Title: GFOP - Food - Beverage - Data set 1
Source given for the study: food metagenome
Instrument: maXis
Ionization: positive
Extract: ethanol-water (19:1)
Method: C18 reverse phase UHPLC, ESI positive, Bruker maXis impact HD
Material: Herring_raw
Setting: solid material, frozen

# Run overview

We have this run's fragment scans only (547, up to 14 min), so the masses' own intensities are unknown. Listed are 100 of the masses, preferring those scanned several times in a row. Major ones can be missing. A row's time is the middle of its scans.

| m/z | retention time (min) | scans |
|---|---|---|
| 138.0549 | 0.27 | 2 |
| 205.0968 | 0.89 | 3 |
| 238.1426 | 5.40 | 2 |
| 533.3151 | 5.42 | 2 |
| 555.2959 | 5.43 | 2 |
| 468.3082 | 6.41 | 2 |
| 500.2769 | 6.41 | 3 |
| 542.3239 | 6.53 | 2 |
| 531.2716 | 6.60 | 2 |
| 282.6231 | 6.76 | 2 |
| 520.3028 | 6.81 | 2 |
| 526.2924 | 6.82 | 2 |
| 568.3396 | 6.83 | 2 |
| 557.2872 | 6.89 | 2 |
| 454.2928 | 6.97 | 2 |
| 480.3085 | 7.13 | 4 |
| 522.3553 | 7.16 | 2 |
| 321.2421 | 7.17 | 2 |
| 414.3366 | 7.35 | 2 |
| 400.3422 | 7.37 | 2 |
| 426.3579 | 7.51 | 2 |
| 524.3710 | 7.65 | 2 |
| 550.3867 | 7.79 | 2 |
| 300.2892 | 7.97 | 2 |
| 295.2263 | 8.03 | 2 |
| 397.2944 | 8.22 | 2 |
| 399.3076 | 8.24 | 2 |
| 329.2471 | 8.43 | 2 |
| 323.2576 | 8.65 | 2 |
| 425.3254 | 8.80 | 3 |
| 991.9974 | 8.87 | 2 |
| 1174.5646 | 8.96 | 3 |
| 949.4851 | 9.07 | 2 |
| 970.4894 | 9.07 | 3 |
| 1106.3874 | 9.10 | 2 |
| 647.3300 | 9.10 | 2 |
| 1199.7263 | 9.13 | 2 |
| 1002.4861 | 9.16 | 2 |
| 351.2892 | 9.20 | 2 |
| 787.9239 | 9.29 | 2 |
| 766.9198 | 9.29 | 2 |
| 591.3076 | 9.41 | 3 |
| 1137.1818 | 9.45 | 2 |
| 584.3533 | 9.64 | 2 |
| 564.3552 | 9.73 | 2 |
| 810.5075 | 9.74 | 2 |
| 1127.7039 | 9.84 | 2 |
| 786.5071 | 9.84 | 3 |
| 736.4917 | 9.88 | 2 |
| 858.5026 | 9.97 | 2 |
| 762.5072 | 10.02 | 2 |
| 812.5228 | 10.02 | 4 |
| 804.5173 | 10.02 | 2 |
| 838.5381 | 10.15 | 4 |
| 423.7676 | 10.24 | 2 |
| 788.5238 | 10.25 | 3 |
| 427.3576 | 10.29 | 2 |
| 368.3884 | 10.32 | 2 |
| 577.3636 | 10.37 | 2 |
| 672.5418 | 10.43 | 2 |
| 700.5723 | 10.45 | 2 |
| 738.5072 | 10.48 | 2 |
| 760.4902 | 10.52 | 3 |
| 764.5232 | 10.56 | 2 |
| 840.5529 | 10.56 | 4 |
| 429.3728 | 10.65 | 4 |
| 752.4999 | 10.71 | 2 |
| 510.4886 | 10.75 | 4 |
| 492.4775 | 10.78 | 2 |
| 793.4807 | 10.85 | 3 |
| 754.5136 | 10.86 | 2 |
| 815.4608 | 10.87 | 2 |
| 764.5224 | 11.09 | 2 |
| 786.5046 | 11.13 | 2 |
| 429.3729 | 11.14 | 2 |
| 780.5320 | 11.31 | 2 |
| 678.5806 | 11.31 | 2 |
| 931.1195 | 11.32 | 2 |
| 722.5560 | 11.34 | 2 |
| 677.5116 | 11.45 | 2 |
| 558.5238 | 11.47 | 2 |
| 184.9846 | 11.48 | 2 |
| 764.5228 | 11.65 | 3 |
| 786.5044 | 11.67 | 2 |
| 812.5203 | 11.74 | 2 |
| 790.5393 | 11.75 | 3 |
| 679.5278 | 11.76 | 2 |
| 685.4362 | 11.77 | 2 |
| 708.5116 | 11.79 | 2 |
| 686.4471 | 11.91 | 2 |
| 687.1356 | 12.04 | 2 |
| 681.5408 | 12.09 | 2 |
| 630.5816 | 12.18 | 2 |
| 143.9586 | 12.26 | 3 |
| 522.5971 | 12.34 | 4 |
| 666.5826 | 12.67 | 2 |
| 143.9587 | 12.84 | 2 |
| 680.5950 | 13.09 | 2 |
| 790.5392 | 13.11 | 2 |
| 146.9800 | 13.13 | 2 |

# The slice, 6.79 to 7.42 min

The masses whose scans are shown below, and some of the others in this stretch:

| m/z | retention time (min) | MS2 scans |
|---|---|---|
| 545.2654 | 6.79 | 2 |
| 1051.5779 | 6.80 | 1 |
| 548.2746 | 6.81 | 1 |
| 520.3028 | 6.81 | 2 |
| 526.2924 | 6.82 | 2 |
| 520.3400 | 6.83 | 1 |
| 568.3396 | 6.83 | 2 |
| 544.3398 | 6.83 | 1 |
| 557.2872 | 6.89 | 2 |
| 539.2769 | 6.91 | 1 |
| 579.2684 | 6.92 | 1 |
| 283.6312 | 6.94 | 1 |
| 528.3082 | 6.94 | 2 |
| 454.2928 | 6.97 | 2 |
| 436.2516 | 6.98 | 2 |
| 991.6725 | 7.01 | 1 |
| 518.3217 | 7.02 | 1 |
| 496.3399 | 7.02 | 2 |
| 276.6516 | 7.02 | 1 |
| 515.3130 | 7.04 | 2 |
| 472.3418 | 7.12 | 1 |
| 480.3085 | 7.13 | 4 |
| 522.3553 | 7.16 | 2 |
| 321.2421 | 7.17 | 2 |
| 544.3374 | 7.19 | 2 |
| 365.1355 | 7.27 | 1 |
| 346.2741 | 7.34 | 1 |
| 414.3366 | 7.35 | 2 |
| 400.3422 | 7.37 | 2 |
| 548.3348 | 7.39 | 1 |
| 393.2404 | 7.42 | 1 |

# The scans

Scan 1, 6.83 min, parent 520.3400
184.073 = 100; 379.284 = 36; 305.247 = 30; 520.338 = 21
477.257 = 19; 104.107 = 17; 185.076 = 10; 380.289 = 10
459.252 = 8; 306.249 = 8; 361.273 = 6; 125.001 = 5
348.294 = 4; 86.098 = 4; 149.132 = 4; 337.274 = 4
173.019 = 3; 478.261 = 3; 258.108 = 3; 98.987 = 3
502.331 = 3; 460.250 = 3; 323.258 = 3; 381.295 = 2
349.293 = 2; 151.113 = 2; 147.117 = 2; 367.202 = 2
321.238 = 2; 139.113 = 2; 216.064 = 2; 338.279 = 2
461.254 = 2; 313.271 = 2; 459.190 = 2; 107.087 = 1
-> [M+H]+ of LPC 18:2, C26H50NO7P (rule-based lipid annotation).
Fragment ions:
  520.338 C26H51NO7P+ (precursor)
  379.284 C23H39O4+
  361.273 C23H37O3+
  305.247 C20H33O2+
  184.073 C5H15NO4P+
  104.107 C5H14NO+

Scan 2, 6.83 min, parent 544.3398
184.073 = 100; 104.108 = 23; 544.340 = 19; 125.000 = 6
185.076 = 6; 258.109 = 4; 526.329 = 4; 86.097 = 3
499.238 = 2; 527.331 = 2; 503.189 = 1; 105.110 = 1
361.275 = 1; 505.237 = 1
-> [M+H]+ of LPC 20:4, C28H50NO7P (rule-based lipid annotation). Double-bond position and branching are not determined.
Fragment ions:
  544.340 C28H51NO7P+ (precursor)
  184.073 C5H15NO4P+
  125.000 C2H6O4P+
  104.108 C5H14NO+

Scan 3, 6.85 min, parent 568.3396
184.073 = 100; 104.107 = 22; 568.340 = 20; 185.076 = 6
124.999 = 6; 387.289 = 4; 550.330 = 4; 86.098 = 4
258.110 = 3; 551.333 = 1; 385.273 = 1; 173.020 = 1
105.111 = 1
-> LPC 22:6, C30H50NO7P, [M+H]+; lysophosphatidylcholine by its class-specific fragments. The chain is known only by its carbons and double bonds.
Fragment ions:
  568.340 C30H51NO7P+ (precursor)
  387.289 C25H39O3+ (loss of C5H12NO4P)
  184.073 C5H15NO4P+
  124.999 C2H6O4P+
  104.107 C5H14NO+

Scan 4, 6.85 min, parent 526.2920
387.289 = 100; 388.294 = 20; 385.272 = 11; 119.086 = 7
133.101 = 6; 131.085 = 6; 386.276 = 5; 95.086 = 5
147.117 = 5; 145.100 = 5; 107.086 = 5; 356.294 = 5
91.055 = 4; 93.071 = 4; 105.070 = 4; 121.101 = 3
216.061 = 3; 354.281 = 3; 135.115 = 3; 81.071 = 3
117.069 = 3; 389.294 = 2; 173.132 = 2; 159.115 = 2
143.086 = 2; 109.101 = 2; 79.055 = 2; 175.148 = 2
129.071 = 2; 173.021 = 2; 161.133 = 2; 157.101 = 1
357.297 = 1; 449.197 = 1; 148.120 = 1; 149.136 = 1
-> The ion is C27H45NO7P+. (p = 0.92). Likely class: Glycerophospholipids.
Fragment ions:
  387.289 C25H39O3+ (loss of C2H6NO4P)
  356.294 C24H38NO+ (loss of C3H7O6P)
  147.117 C11H15+
  145.100 C11H13+
  133.101 C10H13+
  131.085 C10H11+
  119.086 C9H11+
  107.086 C8H11+
  105.070 C8H9+
  95.086 C7H11+
  93.071 C7H9+
  91.055 C7H7+

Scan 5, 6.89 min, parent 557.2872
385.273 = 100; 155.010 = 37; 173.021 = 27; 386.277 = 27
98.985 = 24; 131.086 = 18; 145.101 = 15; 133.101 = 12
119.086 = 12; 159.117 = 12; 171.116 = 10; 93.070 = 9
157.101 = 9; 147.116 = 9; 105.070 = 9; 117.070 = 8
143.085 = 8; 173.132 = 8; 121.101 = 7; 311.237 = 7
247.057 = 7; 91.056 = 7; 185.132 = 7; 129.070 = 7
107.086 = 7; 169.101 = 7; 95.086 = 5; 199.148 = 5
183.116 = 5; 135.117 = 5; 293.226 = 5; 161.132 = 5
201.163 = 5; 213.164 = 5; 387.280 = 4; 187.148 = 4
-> A weak lead: LPG 22:6, C28H45O9P, [M+H]+. (p = 0.69).
Fragment ions:
  385.273 C25H37O3+ (loss of C3H9O6P)
  311.237 C22H31O+
  293.226 C22H29+
  213.164 C16H21+
  199.148 C15H19+
  187.148 C14H19+
  185.132 C14H17+
  173.132 C13H17+
  173.021 C3H10O6P+
  171.116 C13H15+
  169.101 C13H13+
  161.132 C12H17+
  159.117 C12H15+
  157.101 C12H13+
  155.010 C3H8O5P+
  147.116 C11H15+
  145.101 C11H13+
  143.085 C11H11+
  135.117 C10H15+
  133.101 C10H13+
  131.086 C10H11+
  129.070 C10H9+
  121.101 C9H13+
  119.086 C9H11+
  117.070 C9H9+
  107.086 C8H11+
  105.070 C8H9+
  98.985 H4O4P+
  95.086 C7H11+
  93.070 C7H9+

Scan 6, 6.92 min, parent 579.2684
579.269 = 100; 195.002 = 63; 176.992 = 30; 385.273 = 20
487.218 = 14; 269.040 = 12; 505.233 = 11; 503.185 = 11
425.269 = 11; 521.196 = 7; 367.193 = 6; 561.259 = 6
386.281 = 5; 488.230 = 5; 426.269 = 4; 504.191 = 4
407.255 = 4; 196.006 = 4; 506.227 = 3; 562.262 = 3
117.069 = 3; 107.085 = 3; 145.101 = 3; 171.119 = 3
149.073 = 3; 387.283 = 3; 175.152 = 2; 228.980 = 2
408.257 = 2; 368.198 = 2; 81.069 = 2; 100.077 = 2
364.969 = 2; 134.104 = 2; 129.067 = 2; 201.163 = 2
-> Elutes with scan 5, and the two masses fit one molecule, C28H45O9P, as [M+H]+ there and [M+Na]+ here. Likely the lipid LPG 22:6 (C28H45O9P, [M+Na]+). (p = 0.71).
Fragment ions:
  579.269 C28H45NaO9P+ (precursor)
  561.259 C28H43NaO8P+ (loss of H2O)
  425.269 C27H37O4+
  385.273 C25H37O3+ (loss of C3H8NaO6P)
  269.040 C6H15NaO8P+
  195.002 C3H9NaO6P+
  176.992 C3H7NaO5P+
  145.101 C11H13+
  117.069 C9H9+
  107.085 C8H11+

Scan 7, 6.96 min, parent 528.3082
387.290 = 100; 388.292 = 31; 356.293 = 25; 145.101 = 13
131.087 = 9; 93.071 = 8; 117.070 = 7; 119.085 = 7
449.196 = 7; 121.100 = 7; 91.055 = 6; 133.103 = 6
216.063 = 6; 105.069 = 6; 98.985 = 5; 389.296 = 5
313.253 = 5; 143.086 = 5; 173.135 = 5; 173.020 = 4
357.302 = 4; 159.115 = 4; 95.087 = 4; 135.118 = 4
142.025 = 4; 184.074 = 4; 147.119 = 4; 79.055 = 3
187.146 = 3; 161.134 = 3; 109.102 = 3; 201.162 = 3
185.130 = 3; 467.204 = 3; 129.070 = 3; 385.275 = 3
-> LPE 22:5, C27H46NO7P, [M+H]+; lysophosphatidylethanolamine by its class-specific fragments. Double-bond position and branching are not determined.
Fragment ions:
  387.290 C25H39O3+ (loss of C2H8NO4P)
  313.253 C22H33O+
  216.063 C5H15NO6P+
  145.101 C11H13+
  143.086 C11H11+
  121.100 C9H13+
  119.085 C9H11+
  117.070 C9H9+
  105.069 C8H9+
  93.071 C7H9+
  91.055 C7H7+

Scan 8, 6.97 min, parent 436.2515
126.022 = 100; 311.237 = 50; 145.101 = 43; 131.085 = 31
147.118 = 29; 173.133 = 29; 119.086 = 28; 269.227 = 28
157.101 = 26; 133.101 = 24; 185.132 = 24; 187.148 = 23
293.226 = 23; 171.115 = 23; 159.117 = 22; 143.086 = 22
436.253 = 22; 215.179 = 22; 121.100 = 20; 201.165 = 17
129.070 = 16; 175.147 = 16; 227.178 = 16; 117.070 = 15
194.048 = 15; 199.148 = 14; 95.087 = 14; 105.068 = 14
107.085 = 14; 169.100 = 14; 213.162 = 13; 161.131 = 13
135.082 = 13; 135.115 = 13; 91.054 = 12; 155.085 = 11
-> [M+H]+ of FA 22:6 amide of taurine, C24H37NO4S; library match, given at the level the spectrum supports. Double-bond position and branching are not determined. Belongs to N-acyl amide.
Fragment ions:
  436.253 C24H38NO4S+ (precursor)
  311.237 C22H31O+ (loss of C2H7NO3S)
  293.226 C22H29+
  269.227 C20H29+ (loss of C4H9NO4S)
  215.179 C16H23+
  201.165 C15H21+
  199.148 C15H19+
  194.048 C6H12NO4S+
  187.148 C14H19+
  185.132 C14H17+
  173.133 C13H17+
  159.117 C12H15+
  157.101 C12H13+
  155.085 C12H11+
  147.118 C11H15+
  145.101 C11H13+
  143.086 C11H11+
  133.101 C10H13+
  131.085 C10H11+
  129.070 C10H9+
  126.022 C2H8NO3S+
  119.086 C9H11+
  117.070 C9H9+
  107.085 C8H11+
  91.054 C7H7+

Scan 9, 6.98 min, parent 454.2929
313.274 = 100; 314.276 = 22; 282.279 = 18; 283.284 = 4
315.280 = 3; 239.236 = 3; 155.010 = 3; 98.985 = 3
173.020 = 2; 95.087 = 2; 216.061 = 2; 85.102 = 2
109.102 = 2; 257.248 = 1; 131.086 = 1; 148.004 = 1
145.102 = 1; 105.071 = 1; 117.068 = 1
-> lysophosphatidylethanolamine; LPE 16:0; C21H44NO7P; [M+H]+. The spectrum gives chain length, not branching or attachment site.
Fragment ions:
  313.274 C19H37O3+ (loss of C2H8NO4P)
  282.279 C18H36NO+ (loss of C3H9O6P)

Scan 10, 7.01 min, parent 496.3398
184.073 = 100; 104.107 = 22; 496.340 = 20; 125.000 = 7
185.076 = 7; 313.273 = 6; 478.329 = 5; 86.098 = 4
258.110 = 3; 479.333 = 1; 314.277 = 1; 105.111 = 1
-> Lipid: LPC 16:0 (C24H50NO7P, [M+H]+). Branching and the place of the chain on the backbone are not determined.
Fragment ions:
  496.340 C24H51NO7P+ (precursor)
  478.329 C24H49NO6P+ (loss of H2O)
  313.273 C19H37O3+ (loss of C5H14NO4P)
  184.073 C5H15NO4P+
  125.000 C2H6O4P+
  104.107 C5H14NO+

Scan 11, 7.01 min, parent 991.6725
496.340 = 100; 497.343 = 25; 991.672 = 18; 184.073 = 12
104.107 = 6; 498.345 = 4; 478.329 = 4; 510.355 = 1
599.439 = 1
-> Elutes with scan 10, and together they fit one molecule, C24H50NO7P, as [M+H]+ there and [2M+H]+ here. That would make the ion C48H101N2O14P2+.
Fragment ions:
  991.672 C48H101N2O14P2+ (precursor)
  496.340 C24H51NO7P+
  184.073 C5H15NO4P+
  104.107 C5H14NO+

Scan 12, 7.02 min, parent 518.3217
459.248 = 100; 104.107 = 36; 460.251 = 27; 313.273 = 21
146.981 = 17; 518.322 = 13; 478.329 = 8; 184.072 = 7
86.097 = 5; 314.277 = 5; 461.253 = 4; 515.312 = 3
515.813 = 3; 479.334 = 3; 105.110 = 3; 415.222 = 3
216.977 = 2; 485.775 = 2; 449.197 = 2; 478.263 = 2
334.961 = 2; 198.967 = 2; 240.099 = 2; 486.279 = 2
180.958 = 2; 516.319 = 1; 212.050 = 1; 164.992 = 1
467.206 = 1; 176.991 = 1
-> Appears at about the same time as scan 10, and together they fit one molecule, C24H50NO7P, as [M+H]+ there and [M+Na]+ here. C24H50NO7P, [M+Na]+: LPC 16:0 or an isomer (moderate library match). Compound class: lysophosphatidylcholine.
Fragment ions:
  459.248 C21H41NaO7P+ (loss of C3H9N)
  415.222 C19H37NaO6P+ (loss of C5H13NO)
  313.273 C19H37O3+
  146.981 C2H5NaO4P+
  104.107 C5H14NO+
  86.097 C5H12N+

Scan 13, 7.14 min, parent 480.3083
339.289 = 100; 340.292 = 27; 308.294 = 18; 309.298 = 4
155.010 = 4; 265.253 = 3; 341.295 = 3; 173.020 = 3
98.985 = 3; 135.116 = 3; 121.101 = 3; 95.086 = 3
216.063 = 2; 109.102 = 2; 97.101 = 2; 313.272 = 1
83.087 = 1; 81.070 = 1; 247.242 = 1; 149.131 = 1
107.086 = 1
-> lysophosphatidylethanolamine; LPE 18:1; C23H46NO7P; [M+H]+.
Fragment ions:
  339.289 C21H39O3+ (loss of C2H8NO4P)
  308.294 C20H38NO+ (loss of C3H9O6P)
  155.010 C3H8O5P+

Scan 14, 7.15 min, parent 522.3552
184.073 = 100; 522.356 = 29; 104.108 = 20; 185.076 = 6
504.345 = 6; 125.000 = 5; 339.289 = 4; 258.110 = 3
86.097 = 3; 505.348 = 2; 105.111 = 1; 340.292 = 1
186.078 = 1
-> Fragments are those of a lysophosphatidylcholine. Mass fits LPC 18:1, C26H52NO7P, as [M+H]+.
Fragment ions:
  522.356 C26H53NO7P+ (precursor)
  504.345 C26H51NO6P+ (loss of H2O)
  339.289 C21H39O3+ (loss of C5H14NO4P)
  184.073 C5H15NO4P+
  125.000 C2H6O4P+
  104.108 C5H14NO+

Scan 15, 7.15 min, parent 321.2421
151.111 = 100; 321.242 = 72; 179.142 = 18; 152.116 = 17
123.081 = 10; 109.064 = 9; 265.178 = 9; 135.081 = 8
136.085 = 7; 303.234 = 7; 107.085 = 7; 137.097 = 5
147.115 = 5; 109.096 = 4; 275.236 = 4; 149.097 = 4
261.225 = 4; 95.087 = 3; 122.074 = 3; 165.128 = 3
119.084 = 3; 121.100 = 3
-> The ion is C20H33O3+. This scan alone may not settle the call. (p = 0.98).
Fragment ions:
  321.242 C20H33O3+ (precursor)
  179.142 C12H19O+ (loss of C8H14O2)
  151.111 C10H15O+ (loss of C10H18O2)
  137.097 C9H13O+ (loss of C11H20O2)
  135.081 C9H11O+ (loss of C11H22O2)
  123.081 C8H11O+ (loss of C12H22O2)
  109.064 C7H9O+
  107.085 C8H11+

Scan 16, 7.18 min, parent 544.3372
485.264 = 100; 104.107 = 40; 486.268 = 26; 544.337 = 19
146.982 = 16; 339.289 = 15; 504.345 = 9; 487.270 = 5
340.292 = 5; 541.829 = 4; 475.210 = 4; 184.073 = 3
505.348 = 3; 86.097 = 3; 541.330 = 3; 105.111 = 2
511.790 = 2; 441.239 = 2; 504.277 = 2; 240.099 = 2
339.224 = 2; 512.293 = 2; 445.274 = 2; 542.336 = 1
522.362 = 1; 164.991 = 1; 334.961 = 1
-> Comes out with scan 14, and together they fit one molecule, C26H52NO7P, as [M+H]+ there and [M+Na]+ here. Level 3: C26H52NO7P | [M+Na]+ | LPC 18:1 or isomer. Double-bond position and branching are not determined. Class: lysophosphatidylcholine.
Fragment ions:
  544.337 C26H52NNaO7P+ (precursor)
  485.264 C23H43NaO7P+ (loss of C3H9N)
  441.239 C21H39NaO6P+ (loss of C5H13NO)
  339.289 C21H39O3+
  146.982 C2H5NaO4P+
  104.107 C5H14NO+
  86.097 C5H12N+

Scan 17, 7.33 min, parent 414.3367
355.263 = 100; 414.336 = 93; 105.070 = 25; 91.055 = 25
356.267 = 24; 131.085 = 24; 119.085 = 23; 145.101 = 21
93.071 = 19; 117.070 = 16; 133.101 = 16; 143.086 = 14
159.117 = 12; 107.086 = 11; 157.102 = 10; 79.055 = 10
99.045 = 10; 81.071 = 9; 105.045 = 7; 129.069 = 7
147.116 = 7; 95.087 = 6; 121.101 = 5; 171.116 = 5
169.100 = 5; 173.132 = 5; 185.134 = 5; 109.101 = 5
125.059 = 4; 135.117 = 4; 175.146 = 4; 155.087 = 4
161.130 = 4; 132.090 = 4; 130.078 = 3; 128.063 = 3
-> Likely the lipid FA 22:6 ester of choline (C27H44NO2, [M]+). (p = 0.73).
Fragment ions:
  414.336 C27H44NO2+ (precursor)
  355.263 C24H35O2+ (loss of C3H9N)
  173.132 C13H17+
  159.117 C12H15+
  157.102 C12H13+
  147.116 C11H15+
  145.101 C11H13+
  143.086 C11H11+
  135.117 C10H15+
  133.101 C10H13+
  131.085 C10H11+
  129.069 C10H9+
  125.059 C7H9O2+
  121.101 C9H13+
  119.085 C9H11+
  117.070 C9H9+
  109.101 C8H13+
  107.086 C8H11+
  105.070 C8H9+
  99.045 C5H7O2+
  93.071 C7H9+
  91.055 C7H7+

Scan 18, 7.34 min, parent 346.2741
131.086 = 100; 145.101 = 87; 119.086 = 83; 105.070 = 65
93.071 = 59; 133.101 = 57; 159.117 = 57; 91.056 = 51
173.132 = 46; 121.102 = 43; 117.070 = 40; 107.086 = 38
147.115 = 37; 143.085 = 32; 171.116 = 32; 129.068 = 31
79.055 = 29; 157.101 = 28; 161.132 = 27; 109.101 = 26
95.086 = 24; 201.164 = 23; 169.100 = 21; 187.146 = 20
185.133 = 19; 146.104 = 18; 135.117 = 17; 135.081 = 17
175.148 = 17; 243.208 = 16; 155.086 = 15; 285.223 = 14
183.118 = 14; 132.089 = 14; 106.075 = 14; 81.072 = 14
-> The ion is C22H36NO2+. (p = 1.00).
Fragment ions:
  201.164 C15H21+ (loss of C7H15NO2)
  185.133 C14H17+ (loss of C8H19NO2)
  175.148 C13H19+ (loss of C9H17NO2)
  173.132 C13H17+ (loss of C9H19NO2)
  171.116 C13H15+ (loss of C9H21NO2)
  169.100 C13H13+
  161.132 C12H17+ (loss of C10H19NO2)
  159.117 C12H15+ (loss of C10H21NO2)
  157.101 C12H13+ (loss of C10H23NO2)
  155.086 C12H11+
  145.101 C11H13+
  143.085 C11H11+
  135.117 C10H15+
  135.081 C9H11O+
  133.101 C10H13+
  131.086 C10H11+
  121.102 C9H13+
  119.086 C9H11+
  117.070 C9H9+
  109.101 C8H13+
  107.086 C8H11+
  105.070 C8H9+
  95.086 C7H11+
  93.071 C7H9+
  79.055 C6H7+

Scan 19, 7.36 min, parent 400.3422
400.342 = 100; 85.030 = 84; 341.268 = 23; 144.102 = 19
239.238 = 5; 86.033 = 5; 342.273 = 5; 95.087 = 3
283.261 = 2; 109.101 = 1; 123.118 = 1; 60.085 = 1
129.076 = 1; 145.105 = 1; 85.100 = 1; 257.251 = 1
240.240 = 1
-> [M+H]+ of CAR 16:0, C23H45NO4; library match, given at the level the spectrum supports. The spectrum gives chain length, not branching or attachment site. (acylcarnitine).
Fragment ions:
  400.342 C23H46NO4+ (precursor)
  341.268 C20H37O4+ (loss of C3H9N)
  239.238 C16H31O+ (loss of C7H15NO3)
  144.102 C7H14NO2+
  109.101 C8H13+

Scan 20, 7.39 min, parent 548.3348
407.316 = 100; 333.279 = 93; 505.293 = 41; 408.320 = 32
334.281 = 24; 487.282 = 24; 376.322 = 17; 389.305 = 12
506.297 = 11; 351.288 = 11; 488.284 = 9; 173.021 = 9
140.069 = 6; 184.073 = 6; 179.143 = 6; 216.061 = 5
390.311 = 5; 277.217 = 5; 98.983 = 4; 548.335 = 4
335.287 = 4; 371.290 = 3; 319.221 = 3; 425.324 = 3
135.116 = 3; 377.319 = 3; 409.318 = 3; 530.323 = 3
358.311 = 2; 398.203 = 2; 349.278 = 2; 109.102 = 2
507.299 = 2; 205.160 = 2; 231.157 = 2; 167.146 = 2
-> The ion is C27H51NO8P+. (p = 0.99). Likely class: Glycerophospholipids.
Fragment ions:
  548.335 C27H51NO8P+ (precursor)
  505.293 C25H46O8P+ (loss of C2H5N)
  487.282 C25H44O7P+ (loss of C2H7NO)
  407.316 C25H43O4+ (loss of C2H8NO4P)
  389.305 C25H41O3+
  376.322 C24H42NO2+ (loss of C3H9O6P)
  351.288 C22H39O3+ (loss of C5H12NO5P)
  333.279 C22H37O2+
  184.073 C5H15NO4P+
  179.143 C12H19O+
  173.021 C3H10O6P+
  98.983 H4O4P+

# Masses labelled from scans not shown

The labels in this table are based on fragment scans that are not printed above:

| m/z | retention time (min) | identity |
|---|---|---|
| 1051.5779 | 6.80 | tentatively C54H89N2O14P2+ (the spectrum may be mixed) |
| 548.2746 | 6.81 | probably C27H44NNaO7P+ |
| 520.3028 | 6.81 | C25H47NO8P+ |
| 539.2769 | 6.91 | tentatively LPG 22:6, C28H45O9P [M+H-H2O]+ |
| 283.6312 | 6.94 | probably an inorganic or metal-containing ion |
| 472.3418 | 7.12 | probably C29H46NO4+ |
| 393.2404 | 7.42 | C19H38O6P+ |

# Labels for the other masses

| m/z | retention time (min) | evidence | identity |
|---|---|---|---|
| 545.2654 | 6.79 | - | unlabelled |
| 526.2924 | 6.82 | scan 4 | C27H45NO7P+ |
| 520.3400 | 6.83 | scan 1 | LPC 18:2, C26H50NO7P [M+H]+ |
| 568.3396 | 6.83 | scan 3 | LPC 22:6, C30H50NO7P [M+H]+ |
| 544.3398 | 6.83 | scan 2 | LPC 20:4, C28H50NO7P [M+H]+ |
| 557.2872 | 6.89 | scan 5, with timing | probably [M+H]+ of the molecule that gives 579.2684 (likely LPG 22:6) |
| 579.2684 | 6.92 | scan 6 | likely LPG 22:6, C28H45O9P [M+Na]+ |
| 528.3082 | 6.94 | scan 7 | LPE 22:5, C27H46NO7P [M+H]+ |
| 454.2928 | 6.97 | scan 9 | LPE 16:0, C21H44NO7P [M+H]+ |
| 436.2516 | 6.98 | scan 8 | putatively FA 22:6 amide of taurine, C24H37NO4S [M+H]+ |
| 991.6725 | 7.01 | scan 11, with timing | probably [2M+H]+ of the molecule that gives 496.3399 (LPC 16:0) |
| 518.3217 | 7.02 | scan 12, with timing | probably [M+Na]+ of the molecule that gives 496.3399 (LPC 16:0) |
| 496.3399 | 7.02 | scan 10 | LPC 16:0, C24H50NO7P [M+H]+ |
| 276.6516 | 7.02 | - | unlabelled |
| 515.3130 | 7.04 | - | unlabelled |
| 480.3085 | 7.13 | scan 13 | LPE 18:1, C23H46NO7P [M+H]+ |
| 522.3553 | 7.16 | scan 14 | LPC 18:1, C26H52NO7P [M+H]+ |
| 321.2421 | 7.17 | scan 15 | probably C20H33O3+ |
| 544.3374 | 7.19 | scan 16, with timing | probably [M+Na]+ of the molecule that gives 522.3553 (LPC 18:1) |
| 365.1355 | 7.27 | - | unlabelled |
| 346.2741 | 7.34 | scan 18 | C22H36NO2+ |
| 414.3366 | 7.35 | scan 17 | likely FA 22:6 ester of choline, C27H44NO2 [M]+ |
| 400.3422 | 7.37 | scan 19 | putatively CAR 16:0, C23H45NO4 [M+H]+ |
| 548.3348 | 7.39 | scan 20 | C27H51NO8P+ |

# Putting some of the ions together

- At 6.92 min, 2 masses probably come from one molecule, likely LPG 22:6 (C28H45O9P): 579.2684 [M+Na]+ and 557.2872 [M+H]+.
- At 7.02 min, 3 masses probably come from one molecule, LPC 16:0 (C24H50NO7P): 496.3399 [M+H]+, 518.3217 [M+Na]+ and 991.6725 [2M+H]+.
- At 7.16 min, 2 masses probably come from one molecule, LPC 18:1 (C26H52NO7P): 522.3553 [M+H]+ and 544.3374 [M+Na]+.